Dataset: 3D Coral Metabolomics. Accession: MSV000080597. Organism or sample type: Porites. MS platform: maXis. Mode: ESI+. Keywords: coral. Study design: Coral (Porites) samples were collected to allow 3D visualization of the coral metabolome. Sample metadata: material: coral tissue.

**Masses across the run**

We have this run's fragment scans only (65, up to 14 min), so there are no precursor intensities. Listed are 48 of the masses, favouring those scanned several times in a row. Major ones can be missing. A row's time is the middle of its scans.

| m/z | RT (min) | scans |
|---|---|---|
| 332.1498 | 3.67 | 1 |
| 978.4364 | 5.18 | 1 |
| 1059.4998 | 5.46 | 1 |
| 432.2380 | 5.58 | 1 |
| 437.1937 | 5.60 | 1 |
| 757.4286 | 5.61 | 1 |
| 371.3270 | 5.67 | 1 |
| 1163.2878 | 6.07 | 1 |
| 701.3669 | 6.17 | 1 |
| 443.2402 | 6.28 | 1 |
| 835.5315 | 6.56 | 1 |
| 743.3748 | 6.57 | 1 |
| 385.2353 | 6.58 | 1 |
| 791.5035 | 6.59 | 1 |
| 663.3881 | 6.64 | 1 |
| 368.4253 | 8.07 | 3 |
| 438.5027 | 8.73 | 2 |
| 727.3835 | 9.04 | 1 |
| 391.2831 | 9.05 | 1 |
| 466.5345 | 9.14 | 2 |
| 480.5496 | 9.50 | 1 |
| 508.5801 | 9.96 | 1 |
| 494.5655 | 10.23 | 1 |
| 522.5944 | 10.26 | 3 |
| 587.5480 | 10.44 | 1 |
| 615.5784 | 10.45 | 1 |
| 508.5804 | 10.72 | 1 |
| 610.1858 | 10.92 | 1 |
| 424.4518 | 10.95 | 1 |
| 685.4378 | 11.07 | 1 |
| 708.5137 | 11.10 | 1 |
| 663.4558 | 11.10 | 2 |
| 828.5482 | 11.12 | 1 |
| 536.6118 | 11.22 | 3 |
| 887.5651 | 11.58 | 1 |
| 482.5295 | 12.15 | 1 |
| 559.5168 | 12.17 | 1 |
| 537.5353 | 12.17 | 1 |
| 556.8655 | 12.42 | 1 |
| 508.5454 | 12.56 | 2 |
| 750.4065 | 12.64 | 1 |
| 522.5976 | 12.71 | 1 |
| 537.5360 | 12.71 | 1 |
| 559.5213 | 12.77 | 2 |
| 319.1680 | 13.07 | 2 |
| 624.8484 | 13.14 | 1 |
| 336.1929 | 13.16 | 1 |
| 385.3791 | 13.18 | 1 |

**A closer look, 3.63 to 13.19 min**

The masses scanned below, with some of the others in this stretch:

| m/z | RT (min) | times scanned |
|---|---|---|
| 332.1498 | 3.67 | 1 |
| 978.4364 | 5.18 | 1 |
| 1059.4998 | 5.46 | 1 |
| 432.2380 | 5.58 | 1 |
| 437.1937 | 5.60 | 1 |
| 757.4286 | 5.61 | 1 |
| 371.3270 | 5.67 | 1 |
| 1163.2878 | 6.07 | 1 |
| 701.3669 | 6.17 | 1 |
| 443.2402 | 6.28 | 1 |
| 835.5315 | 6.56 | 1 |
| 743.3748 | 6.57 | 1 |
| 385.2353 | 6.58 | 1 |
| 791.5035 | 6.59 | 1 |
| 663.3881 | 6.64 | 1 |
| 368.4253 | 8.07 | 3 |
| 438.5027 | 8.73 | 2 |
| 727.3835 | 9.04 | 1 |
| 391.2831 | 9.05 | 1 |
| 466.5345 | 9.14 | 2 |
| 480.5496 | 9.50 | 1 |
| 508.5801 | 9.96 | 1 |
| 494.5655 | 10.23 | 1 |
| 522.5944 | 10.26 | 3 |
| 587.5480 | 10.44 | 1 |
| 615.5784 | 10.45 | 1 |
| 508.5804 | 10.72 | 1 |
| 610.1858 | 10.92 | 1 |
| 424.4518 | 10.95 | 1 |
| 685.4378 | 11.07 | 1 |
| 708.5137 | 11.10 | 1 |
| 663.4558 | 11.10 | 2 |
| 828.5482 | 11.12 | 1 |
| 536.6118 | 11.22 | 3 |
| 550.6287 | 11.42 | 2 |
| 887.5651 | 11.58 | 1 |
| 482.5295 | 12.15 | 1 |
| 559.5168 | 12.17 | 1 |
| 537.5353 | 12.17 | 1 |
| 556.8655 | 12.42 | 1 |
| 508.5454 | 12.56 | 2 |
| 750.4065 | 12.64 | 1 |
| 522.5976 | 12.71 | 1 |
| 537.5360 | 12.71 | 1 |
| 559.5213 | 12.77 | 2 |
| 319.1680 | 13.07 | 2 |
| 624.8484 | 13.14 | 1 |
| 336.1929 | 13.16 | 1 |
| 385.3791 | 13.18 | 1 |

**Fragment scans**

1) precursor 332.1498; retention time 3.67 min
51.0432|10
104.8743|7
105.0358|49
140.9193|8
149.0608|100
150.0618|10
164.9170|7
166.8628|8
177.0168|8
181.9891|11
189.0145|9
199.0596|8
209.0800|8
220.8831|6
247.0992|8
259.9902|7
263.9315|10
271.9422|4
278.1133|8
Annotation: Tentative composition C18H22NO5+. (p = 0.83).
Peak formulas, by exact mass:
  m/z 149.0608 C9H9O2+
  m/z 177.0168 C9H5O4+
  m/z 199.0596 C9H11O5+
  m/z 209.0800 C11H13O4+

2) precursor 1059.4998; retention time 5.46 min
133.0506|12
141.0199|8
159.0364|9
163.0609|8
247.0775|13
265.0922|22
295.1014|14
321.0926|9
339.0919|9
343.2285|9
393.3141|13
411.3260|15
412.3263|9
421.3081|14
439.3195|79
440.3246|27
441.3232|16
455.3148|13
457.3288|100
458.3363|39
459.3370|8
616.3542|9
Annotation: Composition C51H79O23+; not identified further. (p = 0.98).
Peak formulas, by exact mass:
  m/z 133.0506 C5H9O4+
  m/z 163.0609 C6H11O5+
  m/z 265.0922 C10H17O8+
  m/z 295.1014 C11H19O9+
  m/z 321.0926 C23H13O2+
  m/z 339.0919 C12H19O11+
  m/z 343.2285 C22H31O3+
  m/z 393.3141 C28H41O+
  m/z 411.3260 C28H43O2+
  m/z 421.3081 C29H41O2+
  m/z 439.3195 C29H43O3+
  m/z 455.3148 C29H43O4+
  m/z 457.3288 C29H45O4+

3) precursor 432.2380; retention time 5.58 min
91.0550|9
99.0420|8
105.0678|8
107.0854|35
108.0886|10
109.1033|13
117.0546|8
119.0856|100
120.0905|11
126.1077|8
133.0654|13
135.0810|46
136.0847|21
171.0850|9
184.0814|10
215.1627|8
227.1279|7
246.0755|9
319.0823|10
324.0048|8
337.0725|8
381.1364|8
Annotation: Composition C24H34NO6+; not identified further. (p = 0.99).
Peak formulas, by exact mass:
  m/z 91.0550 C7H7+
  m/z 107.0854 C8H11+
  m/z 117.0546 C5H9O3+
  m/z 119.0856 C9H11+
  m/z 133.0654 C9H9O+
  m/z 135.0810 C9H11O+
  m/z 184.0814 C5H14NO6+
  m/z 215.1627 C12H23O3+
  m/z 227.1279 C12H19O4+
  m/z 246.0755 C13H12NO4+

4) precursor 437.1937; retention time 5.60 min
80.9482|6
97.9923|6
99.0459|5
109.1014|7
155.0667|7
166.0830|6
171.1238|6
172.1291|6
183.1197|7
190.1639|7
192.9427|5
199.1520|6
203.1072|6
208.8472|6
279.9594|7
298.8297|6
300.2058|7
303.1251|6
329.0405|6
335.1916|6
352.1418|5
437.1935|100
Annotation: Tentative composition C24H30NaO6+. Another ion of the same compound would help confirm this.

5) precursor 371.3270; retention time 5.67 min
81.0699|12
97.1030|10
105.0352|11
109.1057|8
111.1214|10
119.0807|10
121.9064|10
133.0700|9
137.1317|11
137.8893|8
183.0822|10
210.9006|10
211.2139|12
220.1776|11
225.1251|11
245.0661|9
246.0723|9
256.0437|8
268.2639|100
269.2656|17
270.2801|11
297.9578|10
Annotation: Tentative composition C21H43N2O3+. (p = 0.86).
Peak formulas, by exact mass:
  m/z 81.0699 C6H9+
  m/z 119.0807 C4H11N2O2+
  m/z 137.1317 C10H17+
  m/z 268.2639 C17H34NO+
  m/z 270.2801 C17H36NO+

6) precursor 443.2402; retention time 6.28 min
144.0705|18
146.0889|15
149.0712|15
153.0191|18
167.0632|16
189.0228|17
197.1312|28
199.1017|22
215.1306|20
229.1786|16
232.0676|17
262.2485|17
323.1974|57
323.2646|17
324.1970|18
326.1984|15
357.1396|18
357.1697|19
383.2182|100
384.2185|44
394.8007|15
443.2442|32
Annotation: Neutral losses: C2H4O2 to 383.2182.

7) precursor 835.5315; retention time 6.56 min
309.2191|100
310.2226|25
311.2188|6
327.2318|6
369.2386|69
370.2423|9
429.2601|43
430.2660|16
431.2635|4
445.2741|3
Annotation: Composition C48H76NaO10+; not identified further. (p = 0.97).
Peak formulas, by exact mass:
  m/z 311.2188 C16H32NaO4+
  m/z 369.2386 C22H34NaO3+

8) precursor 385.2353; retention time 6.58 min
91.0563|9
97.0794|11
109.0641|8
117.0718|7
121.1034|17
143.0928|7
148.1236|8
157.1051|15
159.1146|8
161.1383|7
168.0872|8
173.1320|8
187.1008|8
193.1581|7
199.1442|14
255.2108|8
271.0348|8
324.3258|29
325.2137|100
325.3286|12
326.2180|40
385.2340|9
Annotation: Likely formula C22H34O4 ([M+Na]+, ion C22H34NaO4+). Some main peaks are unassigned, so the spectrum may be mixed.

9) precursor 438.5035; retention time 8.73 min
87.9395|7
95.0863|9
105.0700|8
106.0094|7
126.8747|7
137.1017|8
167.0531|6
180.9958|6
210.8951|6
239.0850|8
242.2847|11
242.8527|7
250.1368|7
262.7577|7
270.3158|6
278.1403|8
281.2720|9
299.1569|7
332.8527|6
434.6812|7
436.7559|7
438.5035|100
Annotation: Tentative composition C30H64N+.

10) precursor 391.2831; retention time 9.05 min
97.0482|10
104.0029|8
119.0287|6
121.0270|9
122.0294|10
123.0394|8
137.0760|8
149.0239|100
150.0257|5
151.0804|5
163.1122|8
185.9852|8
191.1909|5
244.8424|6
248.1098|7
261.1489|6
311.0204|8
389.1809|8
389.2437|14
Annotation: [M+H]+ of C24H38O4; a weak lead is Dioctyl Phthalate, CCCCCCCCOC(=O)c1ccccc1C(=O)OCCCCCCCC or something close to it. (p = 0.60).
Peak formulas, by exact mass:
  m/z 149.0239 C8H5O3+
  m/z 163.1122 C11H15O+
  m/z 261.1489 C16H21O3+
Chance of each structure for C24H38O4 [M+H]+:
  Dioctyl Phthalate, CCCCCCCCOC(=O)c1ccccc1C(=O)OCCCCCCCC 0.10
  2-O-octan-3-yl 1-O-octyl benzene-1,2-dicarboxylate, CCCCCCCCOC(=O)c1ccccc1C(=O)OC(CC)CCCCC 0.07
  2-hexadecoxycarbonylbenzoic acid, CCCCCCCCCCCCCCCCOC(=O)c1ccccc1C(=O)O 0.04
  none of these 0.79

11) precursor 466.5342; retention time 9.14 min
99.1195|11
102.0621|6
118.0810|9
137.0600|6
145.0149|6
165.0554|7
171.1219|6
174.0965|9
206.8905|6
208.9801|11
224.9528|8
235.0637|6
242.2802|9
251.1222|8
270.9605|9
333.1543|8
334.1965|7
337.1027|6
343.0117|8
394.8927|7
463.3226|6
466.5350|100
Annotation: Tentative composition C32H68N+. This scan alone may not settle the call.

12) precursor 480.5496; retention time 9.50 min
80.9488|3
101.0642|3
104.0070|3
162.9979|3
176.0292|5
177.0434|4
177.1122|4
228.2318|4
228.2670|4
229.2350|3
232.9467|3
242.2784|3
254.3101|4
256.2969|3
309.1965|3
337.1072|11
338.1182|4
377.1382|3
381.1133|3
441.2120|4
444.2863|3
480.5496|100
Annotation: Tentative composition C33H70N+.

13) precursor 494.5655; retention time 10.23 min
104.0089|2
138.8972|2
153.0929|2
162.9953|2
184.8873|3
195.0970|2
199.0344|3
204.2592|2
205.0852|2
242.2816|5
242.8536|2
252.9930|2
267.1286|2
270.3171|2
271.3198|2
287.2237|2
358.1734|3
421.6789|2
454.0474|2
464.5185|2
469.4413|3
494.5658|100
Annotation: Tentative composition C34H72N+.

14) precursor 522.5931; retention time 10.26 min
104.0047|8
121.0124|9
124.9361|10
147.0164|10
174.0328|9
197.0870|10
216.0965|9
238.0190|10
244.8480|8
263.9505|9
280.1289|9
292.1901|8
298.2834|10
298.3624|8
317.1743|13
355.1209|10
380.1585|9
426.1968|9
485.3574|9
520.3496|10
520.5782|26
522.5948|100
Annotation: Tentative composition C36H76N+. This scan alone may not settle the call.

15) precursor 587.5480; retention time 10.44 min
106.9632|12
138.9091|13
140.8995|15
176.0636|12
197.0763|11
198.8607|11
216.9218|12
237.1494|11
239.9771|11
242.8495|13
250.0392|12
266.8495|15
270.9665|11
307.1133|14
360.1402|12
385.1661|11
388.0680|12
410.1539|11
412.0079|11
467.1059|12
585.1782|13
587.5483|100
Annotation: Tentative composition C36H72N2NaO2+. Another ion of the same compound would help confirm this. Some main peaks are unassigned, so the spectrum may be mixed.

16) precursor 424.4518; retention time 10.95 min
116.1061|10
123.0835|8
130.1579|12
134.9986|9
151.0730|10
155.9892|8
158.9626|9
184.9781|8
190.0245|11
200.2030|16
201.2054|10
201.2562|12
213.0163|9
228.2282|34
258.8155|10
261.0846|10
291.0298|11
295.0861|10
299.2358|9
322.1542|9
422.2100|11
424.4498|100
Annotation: Fragments with one fitting formula: 130.1579 C8H20N+.

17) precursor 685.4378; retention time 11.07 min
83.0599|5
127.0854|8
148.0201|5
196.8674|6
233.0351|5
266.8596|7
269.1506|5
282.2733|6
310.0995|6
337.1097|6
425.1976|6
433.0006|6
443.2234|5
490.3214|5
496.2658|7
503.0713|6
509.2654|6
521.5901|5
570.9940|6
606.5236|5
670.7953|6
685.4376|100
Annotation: Tentative composition C42H63NaO4P+. Another ion of the same compound would help confirm this.

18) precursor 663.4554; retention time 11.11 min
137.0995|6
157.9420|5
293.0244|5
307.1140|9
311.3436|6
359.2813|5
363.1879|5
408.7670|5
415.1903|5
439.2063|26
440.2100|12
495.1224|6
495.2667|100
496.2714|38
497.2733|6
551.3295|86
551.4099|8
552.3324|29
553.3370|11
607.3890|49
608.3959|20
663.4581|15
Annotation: Formula C42H63O4P, ion [M+H]+. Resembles Tris(2,4-di-tert-butylphenyl)phosphate (CC(C)(C)c1ccc(OP(=O)(Oc2ccc(C(C)(C)C)cc2C(C)(C)C)Oc2ccc(C(C)(C)C)cc2C(C)(C)C)c(C(C)(C)C)c1) but not peak for peak; possibly an isomer.
Peak formulas, by exact mass:
  m/z 439.2063 C26H32O4P+
  m/z 495.2667 C30H40O4P+
  m/z 551.3295 C34H48O4P+
  m/z 607.3890 C38H56O4P+
  m/z 663.4581 C42H64O4P+ precursor

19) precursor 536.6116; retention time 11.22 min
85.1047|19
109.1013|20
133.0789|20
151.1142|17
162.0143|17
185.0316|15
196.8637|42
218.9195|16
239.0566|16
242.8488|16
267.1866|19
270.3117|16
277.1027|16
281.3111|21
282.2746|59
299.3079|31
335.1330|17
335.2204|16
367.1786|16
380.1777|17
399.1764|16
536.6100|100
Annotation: Fragments with one fitting formula: 109.1013 C8H13+.

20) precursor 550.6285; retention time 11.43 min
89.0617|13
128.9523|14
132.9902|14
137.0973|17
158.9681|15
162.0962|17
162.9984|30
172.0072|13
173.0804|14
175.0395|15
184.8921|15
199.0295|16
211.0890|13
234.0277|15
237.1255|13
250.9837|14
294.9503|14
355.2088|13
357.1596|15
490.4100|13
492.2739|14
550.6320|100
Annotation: Tentative composition C38H80N+. Some main peaks are unassigned, so the spectrum may be mixed.

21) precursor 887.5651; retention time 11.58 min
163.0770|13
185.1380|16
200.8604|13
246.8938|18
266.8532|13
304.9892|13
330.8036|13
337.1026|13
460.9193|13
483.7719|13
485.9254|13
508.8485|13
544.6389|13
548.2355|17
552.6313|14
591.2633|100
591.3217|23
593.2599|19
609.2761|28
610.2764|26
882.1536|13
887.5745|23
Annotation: Tentative composition C55H75N4O6+.

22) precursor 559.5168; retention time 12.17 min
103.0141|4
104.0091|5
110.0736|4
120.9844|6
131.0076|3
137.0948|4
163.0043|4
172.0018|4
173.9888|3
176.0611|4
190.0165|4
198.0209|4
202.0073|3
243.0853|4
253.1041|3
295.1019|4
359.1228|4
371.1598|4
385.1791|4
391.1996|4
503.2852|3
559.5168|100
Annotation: Tentative composition C34H68N2NaO2+. Another ion of the same compound would help confirm this.

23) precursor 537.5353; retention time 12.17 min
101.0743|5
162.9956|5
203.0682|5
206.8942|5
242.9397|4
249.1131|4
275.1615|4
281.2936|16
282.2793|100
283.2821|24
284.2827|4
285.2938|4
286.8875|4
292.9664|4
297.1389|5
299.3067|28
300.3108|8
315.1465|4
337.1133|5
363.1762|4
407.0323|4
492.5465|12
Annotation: Likely formula C34H68N2O2 ([M+H]+, ion C34H69N2O2+). (p = 0.81). Class: Fatty Acyls.
Peak formulas, by exact mass:
  m/z 281.2936 C18H37N2+
  m/z 282.2793 C18H36NO+
  m/z 299.3067 C18H39N2O+
Chance of each structure for C34H68N2O2 [M+H]+:
  N-[2-(hexadecanoylamino)ethyl]hexadecanamide, CCCCCCCCCCCCCCCC(=O)NCCNC(=O)CCCCCCCCCCCCCCC 0.21
  none of these 0.79

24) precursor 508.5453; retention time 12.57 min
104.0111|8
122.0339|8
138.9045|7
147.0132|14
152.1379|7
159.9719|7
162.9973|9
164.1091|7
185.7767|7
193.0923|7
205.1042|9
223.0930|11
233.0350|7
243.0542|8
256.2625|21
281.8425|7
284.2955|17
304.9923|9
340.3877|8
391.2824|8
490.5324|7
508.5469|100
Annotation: Tentative composition C34H70NO+.

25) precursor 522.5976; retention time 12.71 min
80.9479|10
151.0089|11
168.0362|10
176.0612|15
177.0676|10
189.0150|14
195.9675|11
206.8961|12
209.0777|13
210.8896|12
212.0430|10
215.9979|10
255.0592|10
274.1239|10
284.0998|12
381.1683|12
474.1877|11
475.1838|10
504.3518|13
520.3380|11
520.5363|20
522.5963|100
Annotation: Tentative composition C36H76N+. This scan alone may not settle the call. Some main peaks are unassigned, so the spectrum may be mixed.

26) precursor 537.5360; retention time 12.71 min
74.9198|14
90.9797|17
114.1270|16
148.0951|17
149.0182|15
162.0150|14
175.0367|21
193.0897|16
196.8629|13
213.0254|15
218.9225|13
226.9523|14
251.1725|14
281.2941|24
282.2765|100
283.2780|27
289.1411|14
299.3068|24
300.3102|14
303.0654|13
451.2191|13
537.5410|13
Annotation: Likely formula C34H68N2O2 ([M+H]+, ion C34H69N2O2+). Some main peaks are unassigned, so the spectrum may be mixed.

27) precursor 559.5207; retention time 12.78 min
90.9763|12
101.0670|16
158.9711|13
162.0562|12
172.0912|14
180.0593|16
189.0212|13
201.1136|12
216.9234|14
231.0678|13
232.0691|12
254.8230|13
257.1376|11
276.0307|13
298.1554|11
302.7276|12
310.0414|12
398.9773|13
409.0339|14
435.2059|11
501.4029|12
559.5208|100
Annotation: Comes out with scan 26, and the two masses fit one molecule, C34H68N2O2, as [M+H]+ there and [M+Na]+ here. So this ion is probably C34H68N2NaO2+.

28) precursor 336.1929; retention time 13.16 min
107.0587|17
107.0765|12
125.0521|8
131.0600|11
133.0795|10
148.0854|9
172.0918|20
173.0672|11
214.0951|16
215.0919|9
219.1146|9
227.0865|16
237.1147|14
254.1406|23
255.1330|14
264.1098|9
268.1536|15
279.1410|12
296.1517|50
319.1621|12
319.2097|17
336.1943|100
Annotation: Fragments with one fitting formula: 131.0600 C8H7N2+.

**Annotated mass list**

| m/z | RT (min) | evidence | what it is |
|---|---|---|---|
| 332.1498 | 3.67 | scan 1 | tentatively C18H22NO5+ |
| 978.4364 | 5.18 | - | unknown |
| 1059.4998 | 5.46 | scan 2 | C51H79O23+ |
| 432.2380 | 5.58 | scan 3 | C24H34NO6+ |
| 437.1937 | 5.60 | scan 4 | tentatively C24H30NaO6+ |
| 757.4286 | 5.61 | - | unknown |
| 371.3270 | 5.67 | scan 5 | tentatively C21H43N2O3+ |
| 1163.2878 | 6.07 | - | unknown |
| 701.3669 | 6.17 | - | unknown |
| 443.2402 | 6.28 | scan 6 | unknown |
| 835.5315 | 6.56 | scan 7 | C48H76NaO10+ |
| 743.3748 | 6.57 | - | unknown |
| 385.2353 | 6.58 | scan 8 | probably C22H34O4 [M+Na]+ (the spectrum may be mixed) |
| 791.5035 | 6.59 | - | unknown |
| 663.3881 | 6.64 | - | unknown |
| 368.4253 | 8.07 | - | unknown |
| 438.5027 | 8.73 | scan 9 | tentatively C30H64N+ |
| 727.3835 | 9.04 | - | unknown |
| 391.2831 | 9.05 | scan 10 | tentatively Dioctyl Phthalate or an isomer, C24H38O4 [M+H]+, usually a lab contaminant |
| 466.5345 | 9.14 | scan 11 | tentatively C32H68N+ |
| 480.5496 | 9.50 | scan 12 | tentatively C33H70N+ |
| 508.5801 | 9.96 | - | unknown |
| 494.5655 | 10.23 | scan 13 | tentatively C34H72N+ |
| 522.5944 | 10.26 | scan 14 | tentatively C36H76N+ |
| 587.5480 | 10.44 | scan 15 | tentatively C36H72N2NaO2+ (the spectrum may be mixed) |
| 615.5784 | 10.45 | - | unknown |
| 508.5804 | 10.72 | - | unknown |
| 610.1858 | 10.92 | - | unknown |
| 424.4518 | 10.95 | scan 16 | unknown |
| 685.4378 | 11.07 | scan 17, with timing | probably [M+Na]+ of the molecule that gives 663.4558 (tentatively Tris(2,4-di-tert-butylphenyl)phosphate or an isomer), usually a lab contaminant |
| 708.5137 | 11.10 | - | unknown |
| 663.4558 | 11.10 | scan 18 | tentatively Tris(2,4-di-tert-butylphenyl)phosphate or an isomer, C42H63O4P [M+H]+, usually a lab contaminant |
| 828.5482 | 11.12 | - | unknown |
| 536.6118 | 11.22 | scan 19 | unknown |
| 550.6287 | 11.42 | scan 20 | tentatively C38H80N+ (the spectrum may be mixed) |
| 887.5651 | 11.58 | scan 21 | tentatively C55H75N4O6+ |
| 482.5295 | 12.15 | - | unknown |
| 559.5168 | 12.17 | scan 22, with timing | probably [M+Na]+ of the molecule that gives 537.5353 (C34H68N2O2) |
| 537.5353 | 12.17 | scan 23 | probably C34H68N2O2 [M+H]+ |
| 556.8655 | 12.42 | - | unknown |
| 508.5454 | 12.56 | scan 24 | tentatively C34H70NO+ |
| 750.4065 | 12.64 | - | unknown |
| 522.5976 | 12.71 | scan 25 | tentatively C36H76N+ (the spectrum may be mixed) |
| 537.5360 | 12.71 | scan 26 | probably C34H68N2O2 [M+H]+ (the spectrum may be mixed) |
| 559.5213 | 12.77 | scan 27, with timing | probably [M+Na]+ of the molecule that gives 537.5360 (C34H68N2O2) |
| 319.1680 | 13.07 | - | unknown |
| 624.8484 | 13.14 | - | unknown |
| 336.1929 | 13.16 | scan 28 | unknown |
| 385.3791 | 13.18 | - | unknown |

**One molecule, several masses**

- At 11.10 min, 2 masses probably come from one molecule, tentatively Tris(2,4-di-tert-butylphenyl)phosphate or an isomer (C42H63O4P), usually a lab contaminant: 663.4558 [M+H]+ and 685.4378 [M+Na]+.
- At 12.17 min, 2 masses probably come from one molecule, C34H68N2O2: 537.5353 [M+H]+ and 559.5168 [M+Na]+.
- At 12.71 min, 2 masses probably come from one molecule, C34H68N2O2: 537.5360 [M+H]+ and 559.5213 [M+Na]+.